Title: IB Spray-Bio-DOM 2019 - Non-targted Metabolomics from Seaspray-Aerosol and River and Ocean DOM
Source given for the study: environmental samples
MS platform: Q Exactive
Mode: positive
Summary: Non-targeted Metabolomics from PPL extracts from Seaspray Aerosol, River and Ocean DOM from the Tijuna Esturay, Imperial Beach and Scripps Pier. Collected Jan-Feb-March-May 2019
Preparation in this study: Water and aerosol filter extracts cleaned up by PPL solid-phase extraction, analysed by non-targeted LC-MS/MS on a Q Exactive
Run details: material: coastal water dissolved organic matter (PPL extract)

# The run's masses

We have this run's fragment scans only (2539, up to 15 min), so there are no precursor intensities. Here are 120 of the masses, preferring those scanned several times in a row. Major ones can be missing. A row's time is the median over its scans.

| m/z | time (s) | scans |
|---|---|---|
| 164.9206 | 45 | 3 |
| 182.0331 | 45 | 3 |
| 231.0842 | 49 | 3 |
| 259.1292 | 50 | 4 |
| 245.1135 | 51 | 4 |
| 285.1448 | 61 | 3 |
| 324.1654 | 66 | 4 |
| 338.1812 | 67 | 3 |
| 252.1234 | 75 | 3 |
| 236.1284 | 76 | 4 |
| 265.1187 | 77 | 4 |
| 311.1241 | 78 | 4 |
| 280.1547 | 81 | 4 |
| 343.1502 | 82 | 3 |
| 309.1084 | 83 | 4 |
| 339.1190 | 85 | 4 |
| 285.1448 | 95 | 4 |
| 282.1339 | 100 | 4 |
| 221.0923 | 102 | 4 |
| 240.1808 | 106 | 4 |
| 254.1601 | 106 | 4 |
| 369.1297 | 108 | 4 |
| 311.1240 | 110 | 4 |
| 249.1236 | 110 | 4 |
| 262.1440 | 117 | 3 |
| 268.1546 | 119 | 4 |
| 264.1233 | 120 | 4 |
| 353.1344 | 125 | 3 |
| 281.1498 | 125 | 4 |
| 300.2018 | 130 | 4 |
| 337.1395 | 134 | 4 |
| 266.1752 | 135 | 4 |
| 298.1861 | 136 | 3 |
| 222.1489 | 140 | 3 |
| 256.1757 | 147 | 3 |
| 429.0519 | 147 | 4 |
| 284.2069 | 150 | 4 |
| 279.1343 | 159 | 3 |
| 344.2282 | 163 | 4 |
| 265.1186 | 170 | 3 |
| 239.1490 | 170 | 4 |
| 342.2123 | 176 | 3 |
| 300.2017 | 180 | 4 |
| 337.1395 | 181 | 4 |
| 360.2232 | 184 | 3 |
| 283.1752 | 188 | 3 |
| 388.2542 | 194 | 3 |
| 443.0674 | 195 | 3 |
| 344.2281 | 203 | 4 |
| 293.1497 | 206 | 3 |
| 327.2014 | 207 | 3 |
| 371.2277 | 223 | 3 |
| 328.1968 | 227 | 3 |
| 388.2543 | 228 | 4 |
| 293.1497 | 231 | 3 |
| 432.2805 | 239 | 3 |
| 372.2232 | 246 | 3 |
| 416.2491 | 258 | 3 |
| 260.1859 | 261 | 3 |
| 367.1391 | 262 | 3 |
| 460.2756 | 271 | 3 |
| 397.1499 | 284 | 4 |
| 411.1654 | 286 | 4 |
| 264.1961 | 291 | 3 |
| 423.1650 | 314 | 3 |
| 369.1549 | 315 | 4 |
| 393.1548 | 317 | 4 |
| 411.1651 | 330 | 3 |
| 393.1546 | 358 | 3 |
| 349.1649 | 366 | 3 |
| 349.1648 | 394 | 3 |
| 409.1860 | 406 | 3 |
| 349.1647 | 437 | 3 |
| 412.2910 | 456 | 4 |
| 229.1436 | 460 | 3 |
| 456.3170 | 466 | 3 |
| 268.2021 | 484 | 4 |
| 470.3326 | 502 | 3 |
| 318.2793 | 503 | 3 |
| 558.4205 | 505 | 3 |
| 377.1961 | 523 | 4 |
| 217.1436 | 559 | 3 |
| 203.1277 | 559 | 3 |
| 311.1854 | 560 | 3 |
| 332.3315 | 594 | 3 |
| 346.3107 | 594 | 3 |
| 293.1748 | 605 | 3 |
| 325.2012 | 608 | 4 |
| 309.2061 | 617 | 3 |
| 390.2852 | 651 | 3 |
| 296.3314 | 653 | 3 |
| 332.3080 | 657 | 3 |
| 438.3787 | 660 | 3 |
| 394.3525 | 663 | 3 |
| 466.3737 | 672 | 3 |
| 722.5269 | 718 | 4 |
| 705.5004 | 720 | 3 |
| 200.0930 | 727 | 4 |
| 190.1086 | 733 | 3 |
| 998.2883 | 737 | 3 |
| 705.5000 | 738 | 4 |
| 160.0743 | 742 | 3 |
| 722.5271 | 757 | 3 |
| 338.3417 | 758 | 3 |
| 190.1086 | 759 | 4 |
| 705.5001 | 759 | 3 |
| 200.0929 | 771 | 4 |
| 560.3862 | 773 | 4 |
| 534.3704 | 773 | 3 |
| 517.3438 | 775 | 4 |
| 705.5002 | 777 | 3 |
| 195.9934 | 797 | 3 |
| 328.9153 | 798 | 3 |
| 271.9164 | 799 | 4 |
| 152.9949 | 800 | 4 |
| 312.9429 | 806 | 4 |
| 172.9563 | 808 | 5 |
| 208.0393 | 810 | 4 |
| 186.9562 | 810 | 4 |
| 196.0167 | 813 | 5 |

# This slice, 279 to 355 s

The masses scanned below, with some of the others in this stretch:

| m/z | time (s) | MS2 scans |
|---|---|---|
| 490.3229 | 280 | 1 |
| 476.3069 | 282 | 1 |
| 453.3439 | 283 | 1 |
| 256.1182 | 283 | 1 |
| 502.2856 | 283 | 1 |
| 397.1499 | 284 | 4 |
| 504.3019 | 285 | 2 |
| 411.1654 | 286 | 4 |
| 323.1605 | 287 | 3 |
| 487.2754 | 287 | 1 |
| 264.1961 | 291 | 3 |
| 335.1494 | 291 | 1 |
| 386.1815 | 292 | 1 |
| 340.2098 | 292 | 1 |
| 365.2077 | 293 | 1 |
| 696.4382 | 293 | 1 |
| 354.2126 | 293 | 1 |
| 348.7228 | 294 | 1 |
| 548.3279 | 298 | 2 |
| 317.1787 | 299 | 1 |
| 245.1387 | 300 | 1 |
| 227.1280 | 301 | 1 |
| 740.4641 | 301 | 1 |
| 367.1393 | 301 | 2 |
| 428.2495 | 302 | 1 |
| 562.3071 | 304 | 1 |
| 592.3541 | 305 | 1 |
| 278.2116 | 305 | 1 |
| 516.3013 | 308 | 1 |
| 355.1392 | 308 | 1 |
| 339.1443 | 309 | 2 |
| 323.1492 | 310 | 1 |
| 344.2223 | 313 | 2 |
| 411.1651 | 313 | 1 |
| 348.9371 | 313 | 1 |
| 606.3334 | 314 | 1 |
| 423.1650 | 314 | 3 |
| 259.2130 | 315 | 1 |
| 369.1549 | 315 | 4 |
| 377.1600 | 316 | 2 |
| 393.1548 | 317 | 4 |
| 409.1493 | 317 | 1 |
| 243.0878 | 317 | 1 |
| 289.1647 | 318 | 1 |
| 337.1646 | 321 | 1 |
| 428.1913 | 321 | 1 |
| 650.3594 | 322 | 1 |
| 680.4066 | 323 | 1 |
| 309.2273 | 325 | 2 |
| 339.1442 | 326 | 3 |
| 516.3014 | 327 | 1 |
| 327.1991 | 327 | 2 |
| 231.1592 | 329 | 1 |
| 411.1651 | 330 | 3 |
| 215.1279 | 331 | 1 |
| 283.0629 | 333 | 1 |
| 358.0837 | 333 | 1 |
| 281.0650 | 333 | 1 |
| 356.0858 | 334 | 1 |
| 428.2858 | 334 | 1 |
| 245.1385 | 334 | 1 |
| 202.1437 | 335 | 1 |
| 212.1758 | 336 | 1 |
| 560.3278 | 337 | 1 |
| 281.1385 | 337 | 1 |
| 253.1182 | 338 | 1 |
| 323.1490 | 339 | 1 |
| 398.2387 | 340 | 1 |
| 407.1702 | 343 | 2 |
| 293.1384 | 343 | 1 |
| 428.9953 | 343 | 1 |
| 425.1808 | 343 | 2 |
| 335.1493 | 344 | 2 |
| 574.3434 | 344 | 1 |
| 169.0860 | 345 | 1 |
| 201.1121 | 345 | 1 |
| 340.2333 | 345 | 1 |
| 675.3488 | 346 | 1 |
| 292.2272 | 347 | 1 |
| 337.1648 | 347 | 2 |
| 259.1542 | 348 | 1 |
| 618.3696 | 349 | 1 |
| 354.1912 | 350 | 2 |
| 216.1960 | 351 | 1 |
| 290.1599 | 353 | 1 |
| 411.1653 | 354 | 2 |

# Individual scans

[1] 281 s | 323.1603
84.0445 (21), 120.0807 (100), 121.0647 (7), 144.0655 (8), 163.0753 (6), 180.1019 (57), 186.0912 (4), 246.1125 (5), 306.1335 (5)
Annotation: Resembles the [M+H]+ spectrum of 3-amino-4-((1-methoxy-1-oxo-3-phenylpropan-2-yl)amino)-2-oxobutanoic acid pentanoyl chloride (CCCCC(=O)NC(CNC(Cc1ccccc1)C(=O)OC)C(=O)C(=O)O, m/z 379.1864); the precursor differs by -C3H4O. 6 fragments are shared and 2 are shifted. Ion C16H23N2O5+, neutral C16H22N2O5. The link is tentative.
Fragment ions:
- 120.0807 C8H10N+
- 121.0647 C8H9O+
- 144.0655 C6H10NO3+
- 163.0753 C10H11O2+
- 180.1019 C10H14NO2+

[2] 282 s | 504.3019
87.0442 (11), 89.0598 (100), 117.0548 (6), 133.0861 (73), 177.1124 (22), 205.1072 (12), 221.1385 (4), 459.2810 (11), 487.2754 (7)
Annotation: C21H46NO12+; most likely C21H42O12 as [M+NH4]+. No structure assigned.
Possible structures for C21H42O12 [M+NH4]+ (probability):
- O=C(O)CCOCCOCCOCCOCCOCCOCCOCCOCCOCCO 0.15
- COC(=O)COCCOCCOCCOCCOCCOCCOCCOCCOCCO 0.07
- not listed 0.78
Fragment ions:
- 87.0442 C4H7O2+
- 89.0598 C4H9O2+
- 117.0548 C5H9O3+
- 133.0861 C6H13O3+
- 177.1124 C8H17O4+
- 205.1072 C9H17O5+
- 221.1385 C10H21O5+
- 459.2810 C20H43O11+ loss of CH3NO
- 487.2754 C21H43O12+ loss of NH3

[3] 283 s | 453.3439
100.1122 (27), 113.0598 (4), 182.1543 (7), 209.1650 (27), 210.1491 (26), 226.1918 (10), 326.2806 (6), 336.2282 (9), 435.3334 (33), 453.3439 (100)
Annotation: Composition C24H45N4O4+; not identified further. Likely class: Lactams.
Fragment ions:
- 100.1122 C6H14N+
- 113.0598 C6H9O2+
- 182.1543 C11H20NO+
- 209.1650 C12H21N2O+
- 210.1491 C12H20NO2+
- 226.1918 C12H24N3O+
- 326.2806 C18H36N3O2+
- 336.2282 C18H30N3O3+
- 435.3334 C24H43N4O3+ loss of H2O
- 453.3439 C24H45N4O4+ precursor

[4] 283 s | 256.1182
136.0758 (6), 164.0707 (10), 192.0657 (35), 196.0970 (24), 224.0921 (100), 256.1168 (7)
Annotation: Composition C12H18NO5+; not identified further.
Fragment ions:
- 136.0758 C8H10NO+
- 164.0707 C9H10NO2+ loss of C3H8O3
- 192.0657 C10H10NO3+
- 196.0970 C10H14NO3+ loss of C2H4O2
- 224.0921 C11H14NO4+ loss of CH4O
- 256.1168 C12H18NO5+ precursor

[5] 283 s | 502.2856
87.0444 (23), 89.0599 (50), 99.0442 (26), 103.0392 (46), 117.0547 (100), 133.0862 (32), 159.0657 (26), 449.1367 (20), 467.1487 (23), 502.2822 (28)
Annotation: C21H44NO12+; most likely C21H40O12 as [M+NH4]+. No structure assigned. A better scan would help confirm this.
Fragment ions:
- 87.0444 C4H7O2+
- 89.0599 C4H9O2+
- 99.0442 C5H7O2+
- 103.0392 C4H7O3+
- 117.0547 C5H9O3+
- 133.0862 C6H13O3+
- 159.0657 C7H11O4+
- 502.2822 C21H44NO12+ precursor

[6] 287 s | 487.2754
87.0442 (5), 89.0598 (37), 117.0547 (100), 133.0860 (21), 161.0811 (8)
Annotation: Appears at about the same time as scan 2, and the two masses fit one molecule, C21H42O12, as [M+NH4]+ there and [M+H]+ here. [M+H]+ of C21H42O12; best candidate, uncertain: COC(=O)COCCOCCOCCOCCOCCOCCOCCOCCOCCO.
Possible structures for C21H42O12 [M+H]+ (probability):
- COC(=O)COCCOCCOCCOCCOCCOCCOCCOCCOCCO 0.63
- O=C(O)CCOCCOCCOCCOCCOCCOCCOCCOCCOCCO 0.07
- not listed 0.30
Fragment ions:
- 87.0442 C4H7O2+
- 89.0598 C4H9O2+
- 117.0547 C5H9O3+
- 133.0860 C6H13O3+
- 161.0811 C7H13O4+

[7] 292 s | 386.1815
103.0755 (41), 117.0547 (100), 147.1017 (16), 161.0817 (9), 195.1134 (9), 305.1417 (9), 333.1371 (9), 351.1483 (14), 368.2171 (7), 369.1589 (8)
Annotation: C18H28NO8+; most likely C18H24O8 as [M+NH4]+. No structure assigned. A better scan would help confirm this.
Fragment ions:
- 103.0755 C5H11O2+
- 117.0547 C5H9O3+
- 147.1017 C7H15O3+
- 161.0817 C7H13O4+

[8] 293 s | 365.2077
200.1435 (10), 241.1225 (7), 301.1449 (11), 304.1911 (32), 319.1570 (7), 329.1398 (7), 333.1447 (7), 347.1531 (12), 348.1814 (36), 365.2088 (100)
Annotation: Neutral losses: NH3 to 348.1814.

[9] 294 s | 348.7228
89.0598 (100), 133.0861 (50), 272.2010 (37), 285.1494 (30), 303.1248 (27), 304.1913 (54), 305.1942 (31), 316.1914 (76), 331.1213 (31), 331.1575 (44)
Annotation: Low-mass fragments fit 133.0861 C6H13O3+, 89.0598 C4H9O2+.

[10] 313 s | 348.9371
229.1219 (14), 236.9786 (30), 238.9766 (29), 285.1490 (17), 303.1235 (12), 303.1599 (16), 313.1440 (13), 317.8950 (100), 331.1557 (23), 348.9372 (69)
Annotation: Neutral losses: CH5N to 317.8950.

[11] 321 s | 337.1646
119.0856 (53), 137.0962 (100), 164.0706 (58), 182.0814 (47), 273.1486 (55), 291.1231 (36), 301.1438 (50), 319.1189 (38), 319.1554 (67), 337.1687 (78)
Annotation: Neutral losses: 2 H2O to 301.1438, C2H6O to 291.1231, CH2O2 + H2O to 273.1486. Low-mass fragments fit 137.0962 C9H13O+, 119.0856 C9H11+.

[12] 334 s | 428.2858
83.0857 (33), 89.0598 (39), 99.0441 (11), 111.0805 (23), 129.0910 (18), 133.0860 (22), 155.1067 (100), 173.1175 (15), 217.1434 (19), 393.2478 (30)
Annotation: C19H42NO9+; most likely C19H38O9 as [M+NH4]+. No structure assigned.
Fragment ions:
- 83.0857 C6H11+
- 89.0598 C4H9O2+
- 99.0441 C5H7O2+
- 111.0805 C7H11O+
- 129.0910 C7H13O2+
- 133.0860 C6H13O3+
- 155.1067 C9H15O2+
- 173.1175 C9H17O3+
- 217.1434 C11H21O4+
- 393.2478 C19H37O8+ loss of H2O + NH3

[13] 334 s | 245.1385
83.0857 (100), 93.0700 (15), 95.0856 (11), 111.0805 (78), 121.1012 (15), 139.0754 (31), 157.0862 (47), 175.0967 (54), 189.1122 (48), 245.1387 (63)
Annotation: C12H21O5+; most likely C12H20O5 as [M+H]+. No structure assigned.
Fragment ions:
- 83.0857 C6H11+
- 93.0700 C7H9+
- 95.0856 C7H11+
- 111.0805 C7H11O+
- 121.1012 C9H13+
- 139.0754 C8H11O2+
- 157.0862 C8H13O3+ loss of C4H8O2
- 175.0967 C8H15O4+ loss of C4H6O
- 189.1122 C9H17O4+ loss of C3H4O
- 245.1387 C12H21O5+ precursor

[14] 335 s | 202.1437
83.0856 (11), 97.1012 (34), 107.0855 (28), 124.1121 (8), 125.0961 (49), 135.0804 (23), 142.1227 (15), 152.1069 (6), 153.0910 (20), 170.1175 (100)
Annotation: Composition C10H20NO3+; not identified further.
Fragment ions:
- 83.0856 C6H11+
- 97.1012 C7H13+
- 107.0855 C8H11+
- 124.1121 C8H14N+ loss of C2H6O3
- 125.0961 C8H13O+ loss of C2H7NO2
- 135.0804 C9H11O+
- 142.1227 C8H16NO+ loss of C2H4O2
- 152.1069 C9H14NO+
- 153.0910 C9H13O2+
- 170.1175 C9H16NO2+ loss of CH4O

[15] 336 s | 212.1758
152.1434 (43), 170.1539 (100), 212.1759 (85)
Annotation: C11H22N3O+; most likely C11H21N3O as [M+H]+. No structure assigned.
Fragment ions:
- 152.1434 C10H18N+ loss of CH4N2O
- 170.1539 C10H20NO+ loss of CH2N2
- 212.1759 C11H22N3O+ precursor

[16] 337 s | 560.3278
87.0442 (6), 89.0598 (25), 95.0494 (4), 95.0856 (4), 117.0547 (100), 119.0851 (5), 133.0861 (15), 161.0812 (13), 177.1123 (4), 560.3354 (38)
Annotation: Tentative composition C24H50NO13+.
Possible structures for C24H46O13 [M+NH4]+ (probability):
- COCC(OC)C(OC)C(COC)OC1OCC(OC)C(OC2OCC(OC)C(OC)C2OC)C1OC 0.13
- CCOC(OC)C(OCC)(OCC)C(CC(=O)O)(C(=O)O)C(OCC)(OCC)C(OC)(OCC)OCC 0.05
- COCC(OC)C(OC1OCC(OC)C(OC2OCC(OC)C(OC)C2OC)C1OC)C(COC)OC 0.03
- not listed 0.79
Fragment ions:
- 87.0442 C4H7O2+
- 89.0598 C4H9O2+
- 95.0494 C6H7O+
- 95.0856 C7H11+
- 117.0547 C5H9O3+
- 119.0851 C9H11+
- 133.0861 C6H13O3+
- 161.0812 C7H13O4+
- 177.1123 C8H17O4+

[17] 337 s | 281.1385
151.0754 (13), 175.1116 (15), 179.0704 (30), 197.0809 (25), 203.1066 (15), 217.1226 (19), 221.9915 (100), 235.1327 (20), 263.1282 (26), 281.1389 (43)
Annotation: C15H21O5+; most likely C15H20O5 as [M+H]+. No structure assigned.
Fragment ions:
- 151.0754 C9H11O2+
- 175.1116 C12H15O+
- 179.0704 C10H11O3+
- 197.0809 C10H13O4+ loss of C5H8O
- 203.1066 C13H15O2+ loss of C2H6O3
- 217.1226 C14H17O2+ loss of CH2O2 + H2O
- 235.1327 C14H19O3+ loss of CH2O2
- 263.1282 C15H19O4+ loss of H2O
- 281.1389 C15H21O5+ precursor

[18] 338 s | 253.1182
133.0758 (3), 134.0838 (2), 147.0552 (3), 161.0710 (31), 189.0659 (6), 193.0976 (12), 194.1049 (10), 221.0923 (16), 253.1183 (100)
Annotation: C12H17N2O4+; most likely C12H16N2O4 as [M+H]+. No structure assigned.
Possible structures for C12H16N2O4 [M+H]+ (probability):
- methyl 3-[5-(3-methoxy-3-oxopropyl)pyrazin-2-yl]propanoate, COC(=O)CCc1cnc(CCC(=O)OC)cn1 0.11
- not listed 0.89
Fragment ions:
- 133.0758 C8H9N2+
- 147.0552 C8H7N2O+
- 161.0710 C9H9N2O+ loss of C3H8O3
- 189.0659 C10H9N2O2+
- 193.0976 C10H13N2O2+ loss of C2H4O2
- 194.1049 C10H14N2O2+•
- 221.0923 C11H13N2O3+ loss of CH4O
- 253.1183 C12H17N2O4+ precursor

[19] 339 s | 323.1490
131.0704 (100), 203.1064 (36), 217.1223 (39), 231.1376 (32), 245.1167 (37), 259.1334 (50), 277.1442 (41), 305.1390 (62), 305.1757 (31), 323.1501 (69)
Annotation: Composition C17H23O6+; not identified further.
Fragment ions:
- 131.0704 C6H11O3+
- 203.1064 C13H15O2+
- 217.1223 C14H17O2+
- 231.1376 C15H19O2+ loss of C2H4O4
- 245.1167 C15H17O3+ loss of C2H6O3
- 259.1334 C16H19O3+ loss of CH2O2 + H2O
- 277.1442 C16H21O4+ loss of CH2O2
- 305.1390 C17H21O5+ loss of H2O
- 323.1501 C17H23O6+ precursor

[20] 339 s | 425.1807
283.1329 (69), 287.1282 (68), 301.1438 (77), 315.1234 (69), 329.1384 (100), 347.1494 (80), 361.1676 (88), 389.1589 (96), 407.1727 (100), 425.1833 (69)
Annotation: Tentative composition C21H29O9+.
Fragment ions:
- 283.1329 C18H19O3+
- 287.1282 C17H19O4+
- 301.1438 C18H21O4+
- 315.1234 C18H19O5+
- 329.1384 C19H21O5+
- 347.1494 C19H23O6+ loss of C2H6O3
- 389.1589 C21H25O7+ loss of 2 H2O
- 425.1833 C21H29O9+ precursor

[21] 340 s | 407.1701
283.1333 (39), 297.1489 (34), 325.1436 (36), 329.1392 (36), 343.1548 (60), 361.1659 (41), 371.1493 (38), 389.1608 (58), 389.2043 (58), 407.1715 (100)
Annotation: C21H27O8+; most likely C21H26O8 as [M+H]+. No structure assigned.
Fragment ions:
- 283.1333 C18H19O3+
- 297.1489 C19H21O3+
- 325.1436 C20H21O4+
- 329.1392 C19H21O5+ loss of C2H6O3
- 343.1548 C20H23O5+ loss of CH2O2 + H2O
- 361.1659 C20H25O6+ loss of CH2O2
- 371.1493 C21H23O6+ loss of 2 H2O
- 389.1608 C21H25O7+ loss of H2O
- 407.1715 C21H27O8+ precursor

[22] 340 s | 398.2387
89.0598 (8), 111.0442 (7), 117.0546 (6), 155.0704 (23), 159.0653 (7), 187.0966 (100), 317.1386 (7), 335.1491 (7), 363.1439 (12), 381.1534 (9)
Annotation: C17H36NO9+; most likely C17H32O9 as [M+NH4]+. No structure assigned.
Fragment ions:
- 89.0598 C4H9O2+
- 111.0442 C6H7O2+
- 117.0546 C5H9O3+
- 155.0704 C8H11O3+
- 159.0653 C7H11O4+
- 187.0966 C9H15O4+

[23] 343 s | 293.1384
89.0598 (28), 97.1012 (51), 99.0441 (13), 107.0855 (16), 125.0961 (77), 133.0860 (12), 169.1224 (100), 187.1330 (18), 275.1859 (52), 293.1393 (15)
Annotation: Composition C16H21O5+; not identified further.
Fragment ions:
- 89.0598 C4H9O2+
- 97.1012 C7H13+
- 99.0441 C5H7O2+
- 107.0855 C8H11+
- 125.0961 C8H13O+
- 133.0860 C6H13O3+
- 169.1224 C10H17O2+
- 293.1393 C16H21O5+ precursor

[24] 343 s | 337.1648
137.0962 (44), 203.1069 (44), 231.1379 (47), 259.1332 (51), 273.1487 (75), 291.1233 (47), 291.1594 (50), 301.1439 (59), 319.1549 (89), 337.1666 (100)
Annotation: C18H25O6+; most likely C18H24O6 as [M+H]+. No structure assigned.
Fragment ions:
- 137.0962 C9H13O+
- 203.1069 C13H15O2+
- 231.1379 C15H19O2+
- 259.1332 C16H19O3+ loss of C2H6O3
- 273.1487 C17H21O3+ loss of CH2O2 + H2O
- 291.1233 C16H19O5+ loss of C2H6O
- 291.1594 C17H23O4+ loss of CH2O2
- 301.1439 C18H21O4+ loss of 2 H2O
- 319.1549 C18H23O5+ loss of H2O
- 337.1666 C18H25O6+ precursor

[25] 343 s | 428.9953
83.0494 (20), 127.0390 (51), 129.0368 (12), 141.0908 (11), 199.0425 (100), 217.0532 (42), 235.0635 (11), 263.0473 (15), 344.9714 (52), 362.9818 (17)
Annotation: Low-mass fragments fit 141.0908 C8H13O2+, 127.0390 C6H7O3+, 83.0494 C5H7O+.

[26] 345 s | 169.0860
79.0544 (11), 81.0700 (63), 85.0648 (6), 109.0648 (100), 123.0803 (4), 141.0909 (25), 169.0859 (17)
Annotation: Composition C9H13O3+; not identified further.
Fragment ions:
- 79.0544 C6H7+ loss of C3H6O3
- 81.0700 C6H9+ loss of C3H4O3
- 85.0648 C5H9O+ loss of C4H4O2
- 109.0648 C7H9O+ loss of C2H4O2
- 123.0803 C8H11O+ loss of CH2O2
- 141.0909 C8H13O2+ loss of CO
- 169.0859 C9H13O3+ precursor

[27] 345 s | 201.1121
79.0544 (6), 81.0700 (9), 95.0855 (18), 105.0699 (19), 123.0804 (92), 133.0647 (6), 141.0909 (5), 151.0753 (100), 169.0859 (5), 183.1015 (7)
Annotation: Composition C10H17O4+; not identified further. May be an in-source fragment.
Fragment ions:
- 79.0544 C6H7+
- 81.0700 C6H9+
- 95.0855 C7H11+
- 105.0699 C8H9+
- 123.0804 C8H11O+ loss of C2H6O3
- 133.0647 C9H9O+
- 141.0909 C8H13O2+ loss of C2H4O2
- 151.0753 C9H11O2+
- 169.0859 C9H13O3+ loss of CH4O
- 183.1015 C10H15O3+ loss of H2O

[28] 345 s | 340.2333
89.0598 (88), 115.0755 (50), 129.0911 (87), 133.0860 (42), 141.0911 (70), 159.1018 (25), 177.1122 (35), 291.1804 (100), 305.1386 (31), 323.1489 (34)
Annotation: Low-mass fragments fit 133.0860 C6H13O3+, 129.0911 C7H13O2+, 115.0755 C6H11O2+, 89.0598 C4H9O2+. Tentative formulas, best first: C15H34NO7+ 0.41.

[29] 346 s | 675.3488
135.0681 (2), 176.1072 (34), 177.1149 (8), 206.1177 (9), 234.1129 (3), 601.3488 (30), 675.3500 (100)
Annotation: Neutral losses: C2H2O3 to 601.3488. Tentative formulas, best first: C35H51N2O11+ 0.33.

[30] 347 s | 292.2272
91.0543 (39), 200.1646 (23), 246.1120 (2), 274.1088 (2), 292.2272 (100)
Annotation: Composition C18H30NO2+; not identified further. A better scan would help confirm this.
Possible structures for C18H30NO2 [M]+ (probability):
- C[N+](C)(CCCCCCCCC(=O)O)Cc1ccccc1 (in silico) 0.07
- COC(=O)CCCCCCC[N+](C)(C)Cc1ccccc1 (in silico) 0.03
- not listed 0.90
Fragment ions:
- 91.0543 C7H7+
- 200.1646 C11H22NO2+ loss of C7H8
- 292.2272 C18H30NO2+ precursor

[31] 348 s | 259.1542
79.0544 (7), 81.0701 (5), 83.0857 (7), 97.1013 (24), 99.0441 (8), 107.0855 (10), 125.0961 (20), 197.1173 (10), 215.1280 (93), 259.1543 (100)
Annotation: Composition C13H23O5+; not identified further.
Fragment ions:
- 79.0544 C6H7+
- 81.0701 C6H9+
- 83.0857 C6H11+
- 97.1013 C7H13+
- 99.0441 C5H7O2+
- 107.0855 C8H11+
- 125.0961 C8H13O+
- 197.1173 C11H17O3+ loss of C2H6O2
- 215.1280 C11H19O4+ loss of C2H4O
- 259.1543 C13H23O5+ precursor

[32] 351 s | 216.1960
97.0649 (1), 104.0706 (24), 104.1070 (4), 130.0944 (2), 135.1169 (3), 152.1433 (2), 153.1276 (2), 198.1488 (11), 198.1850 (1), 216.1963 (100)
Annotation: Tentative composition C12H26NO2+. Likely class: Carboxylic acids and derivatives.
Fragment ions:
- 97.0649 C6H9O+
- 104.0706 C4H10NO2+
- 104.1070 C5H14NO+
- 135.1169 C10H15+
- 152.1433 C10H18N+
- 153.1276 C10H17O+
- 198.1850 C12H24NO+ loss of H2O
- 216.1963 C12H26NO2+ precursor

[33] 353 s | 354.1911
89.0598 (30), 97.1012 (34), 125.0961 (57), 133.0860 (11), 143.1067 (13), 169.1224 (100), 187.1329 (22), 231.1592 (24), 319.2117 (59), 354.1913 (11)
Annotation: Composition C18H28NO6+; not identified further.
Fragment ions:
- 89.0598 C4H9O2+
- 97.1012 C7H13+
- 125.0961 C8H13O+
- 133.0860 C6H13O3+
- 143.1067 C8H15O2+
- 169.1224 C10H17O2+
- 187.1329 C10H19O3+
- 231.1592 C12H23O4+
- 354.1913 C18H28NO6+ precursor

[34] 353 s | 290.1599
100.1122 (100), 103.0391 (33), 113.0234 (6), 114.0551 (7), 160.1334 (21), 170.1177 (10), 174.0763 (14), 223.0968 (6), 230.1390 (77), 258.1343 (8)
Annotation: C13H24NO6+; most likely C13H23NO6 as [M+H]+. No structure assigned. Likely class: Carboxylic acids and derivatives.
Fragment ions:
- 100.1122 C6H14N+
- 103.0391 C4H7O3+
- 113.0234 C5H5O3+
- 114.0551 C5H8NO2+
- 160.1334 C8H18NO2+
- 170.1177 C9H16NO2+
- 174.0763 C7H12NO4+
- 223.0968 C12H15O4+
- 230.1390 C11H20NO4+ loss of C2H4O2
- 258.1343 C12H20NO5+ loss of CH4O

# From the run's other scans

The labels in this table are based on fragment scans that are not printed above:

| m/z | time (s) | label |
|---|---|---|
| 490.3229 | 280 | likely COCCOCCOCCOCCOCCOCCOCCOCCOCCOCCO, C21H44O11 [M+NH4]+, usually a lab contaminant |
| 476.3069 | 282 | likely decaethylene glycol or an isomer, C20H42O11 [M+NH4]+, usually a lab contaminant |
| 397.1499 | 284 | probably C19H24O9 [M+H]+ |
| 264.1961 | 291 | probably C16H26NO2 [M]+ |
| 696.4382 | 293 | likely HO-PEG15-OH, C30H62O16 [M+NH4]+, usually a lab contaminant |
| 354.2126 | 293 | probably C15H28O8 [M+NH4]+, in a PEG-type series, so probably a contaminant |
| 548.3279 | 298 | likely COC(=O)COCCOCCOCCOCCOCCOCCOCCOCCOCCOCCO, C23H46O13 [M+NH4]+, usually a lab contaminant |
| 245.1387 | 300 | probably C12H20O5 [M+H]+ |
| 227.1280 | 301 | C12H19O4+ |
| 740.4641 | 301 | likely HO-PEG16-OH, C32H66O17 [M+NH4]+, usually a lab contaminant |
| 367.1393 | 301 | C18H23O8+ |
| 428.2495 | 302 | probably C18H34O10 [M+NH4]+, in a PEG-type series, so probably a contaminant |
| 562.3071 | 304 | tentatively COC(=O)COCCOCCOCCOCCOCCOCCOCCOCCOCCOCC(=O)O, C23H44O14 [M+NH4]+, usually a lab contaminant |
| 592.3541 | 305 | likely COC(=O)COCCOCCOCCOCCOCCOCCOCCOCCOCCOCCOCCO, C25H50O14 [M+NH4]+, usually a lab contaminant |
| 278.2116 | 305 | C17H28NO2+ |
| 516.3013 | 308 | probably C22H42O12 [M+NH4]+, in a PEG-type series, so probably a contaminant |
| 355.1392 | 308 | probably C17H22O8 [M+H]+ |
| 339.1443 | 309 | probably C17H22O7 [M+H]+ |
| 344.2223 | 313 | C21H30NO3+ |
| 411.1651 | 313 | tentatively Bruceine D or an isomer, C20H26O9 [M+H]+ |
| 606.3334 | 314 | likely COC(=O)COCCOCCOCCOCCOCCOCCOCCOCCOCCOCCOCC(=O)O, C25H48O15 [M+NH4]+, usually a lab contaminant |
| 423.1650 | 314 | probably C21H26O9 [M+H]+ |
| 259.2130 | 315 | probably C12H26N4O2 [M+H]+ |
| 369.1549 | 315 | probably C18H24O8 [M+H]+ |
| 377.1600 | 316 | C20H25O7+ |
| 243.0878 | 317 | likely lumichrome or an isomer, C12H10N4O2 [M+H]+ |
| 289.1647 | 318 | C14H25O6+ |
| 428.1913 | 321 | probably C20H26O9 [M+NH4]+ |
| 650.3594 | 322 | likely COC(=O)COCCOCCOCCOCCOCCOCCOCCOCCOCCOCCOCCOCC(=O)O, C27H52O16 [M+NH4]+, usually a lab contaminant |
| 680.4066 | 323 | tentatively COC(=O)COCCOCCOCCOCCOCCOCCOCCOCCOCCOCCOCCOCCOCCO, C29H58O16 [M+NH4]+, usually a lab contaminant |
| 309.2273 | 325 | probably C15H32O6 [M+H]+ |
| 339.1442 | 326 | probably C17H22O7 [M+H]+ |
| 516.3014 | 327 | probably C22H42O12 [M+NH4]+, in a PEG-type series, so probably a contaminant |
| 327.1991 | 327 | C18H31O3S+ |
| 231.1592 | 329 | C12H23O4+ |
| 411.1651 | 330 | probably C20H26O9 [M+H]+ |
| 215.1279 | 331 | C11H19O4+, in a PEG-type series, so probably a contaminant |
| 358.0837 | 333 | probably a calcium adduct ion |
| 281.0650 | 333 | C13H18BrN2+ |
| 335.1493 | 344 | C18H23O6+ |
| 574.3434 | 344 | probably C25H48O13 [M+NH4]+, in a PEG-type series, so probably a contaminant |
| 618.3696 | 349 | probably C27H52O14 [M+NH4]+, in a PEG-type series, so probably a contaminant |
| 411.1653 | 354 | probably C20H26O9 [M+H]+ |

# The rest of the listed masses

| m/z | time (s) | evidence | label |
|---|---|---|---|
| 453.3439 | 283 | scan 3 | C24H45N4O4+ |
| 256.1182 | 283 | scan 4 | C12H18NO5+ |
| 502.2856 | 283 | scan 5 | probably C21H40O12 [M+NH4]+ |
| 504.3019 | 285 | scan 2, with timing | probably [M+NH4]+ of the molecule that gives 487.2754 (tentatively COC(=O)COCCOCCOCCOCCOCCOCCOCCOCCOCCO), usually a lab contaminant |
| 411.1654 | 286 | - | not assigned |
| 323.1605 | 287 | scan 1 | probably C16H22N2O5 [M+H]+ |
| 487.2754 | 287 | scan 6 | tentatively COC(=O)COCCOCCOCCOCCOCCOCCOCCOCCOCCO, C21H42O12 [M+H]+, usually a lab contaminant |
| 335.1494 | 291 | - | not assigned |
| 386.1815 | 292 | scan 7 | probably C18H24O8 [M+NH4]+ |
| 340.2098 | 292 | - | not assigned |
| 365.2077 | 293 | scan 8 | not assigned |
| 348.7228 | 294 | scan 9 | not assigned |
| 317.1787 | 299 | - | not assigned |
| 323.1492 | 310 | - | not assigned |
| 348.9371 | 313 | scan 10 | not assigned |
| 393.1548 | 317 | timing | probably [M+H-H2O]+ of the molecule that gives 411.1651 (tentatively Bruceine D or an isomer) |
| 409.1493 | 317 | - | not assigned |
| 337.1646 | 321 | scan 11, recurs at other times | not assigned (perhaps background, or a peak's tail) |
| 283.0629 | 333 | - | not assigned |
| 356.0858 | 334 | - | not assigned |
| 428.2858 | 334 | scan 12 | probably C19H38O9 [M+NH4]+ |
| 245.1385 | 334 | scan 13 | probably C12H20O5 [M+H]+ |
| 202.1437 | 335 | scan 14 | C10H20NO3+ |
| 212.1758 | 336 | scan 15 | probably C11H21N3O [M+H]+ |
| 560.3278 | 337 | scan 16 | tentatively C24H50NO13+, in a PEG-type series, so probably a contaminant |
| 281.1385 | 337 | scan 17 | probably C15H20O5 [M+H]+ |
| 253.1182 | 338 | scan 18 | probably C12H16N2O4 [M+H]+ |
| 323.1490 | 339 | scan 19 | C17H23O6+ |
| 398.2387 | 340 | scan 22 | probably C17H32O9 [M+NH4]+, in a PEG-type series, so probably a contaminant |
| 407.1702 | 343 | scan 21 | probably C21H26O8 [M+H]+ |
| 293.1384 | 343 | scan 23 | C16H21O5+ |
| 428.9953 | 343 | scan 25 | not assigned |
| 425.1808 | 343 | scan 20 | tentatively C21H29O9+ |
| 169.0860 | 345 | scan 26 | C9H13O3+ |
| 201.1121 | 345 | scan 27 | C10H17O4+ |
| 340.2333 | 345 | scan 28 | not assigned |
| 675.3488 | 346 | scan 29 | not assigned |
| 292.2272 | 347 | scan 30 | probably C18H30NO2+ |
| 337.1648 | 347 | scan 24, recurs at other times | probably C18H24O6 [M+H]+ (perhaps background, or a peak's tail) |
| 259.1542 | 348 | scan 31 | C13H23O5+, in a PEG-type series, so probably a contaminant |
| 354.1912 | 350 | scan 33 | C18H28NO6+ |
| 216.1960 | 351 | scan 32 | tentatively C12H26NO2+ |
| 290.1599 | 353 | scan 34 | probably C13H23NO6 [M+H]+ |

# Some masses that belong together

- At 287 s, 2 masses probably come from one molecule, tentatively COC(=O)COCCOCCOCCOCCOCCOCCOCCOCCOCCO (C21H42O12), usually a lab contaminant: 487.2754 [M+H]+ and 504.3019 [M+NH4]+.
- At 313 s, 2 masses probably come from one molecule, tentatively Bruceine D or an isomer (C20H26O9): 411.1651 [M+H]+ and 393.1548 [M+H-H2O]+.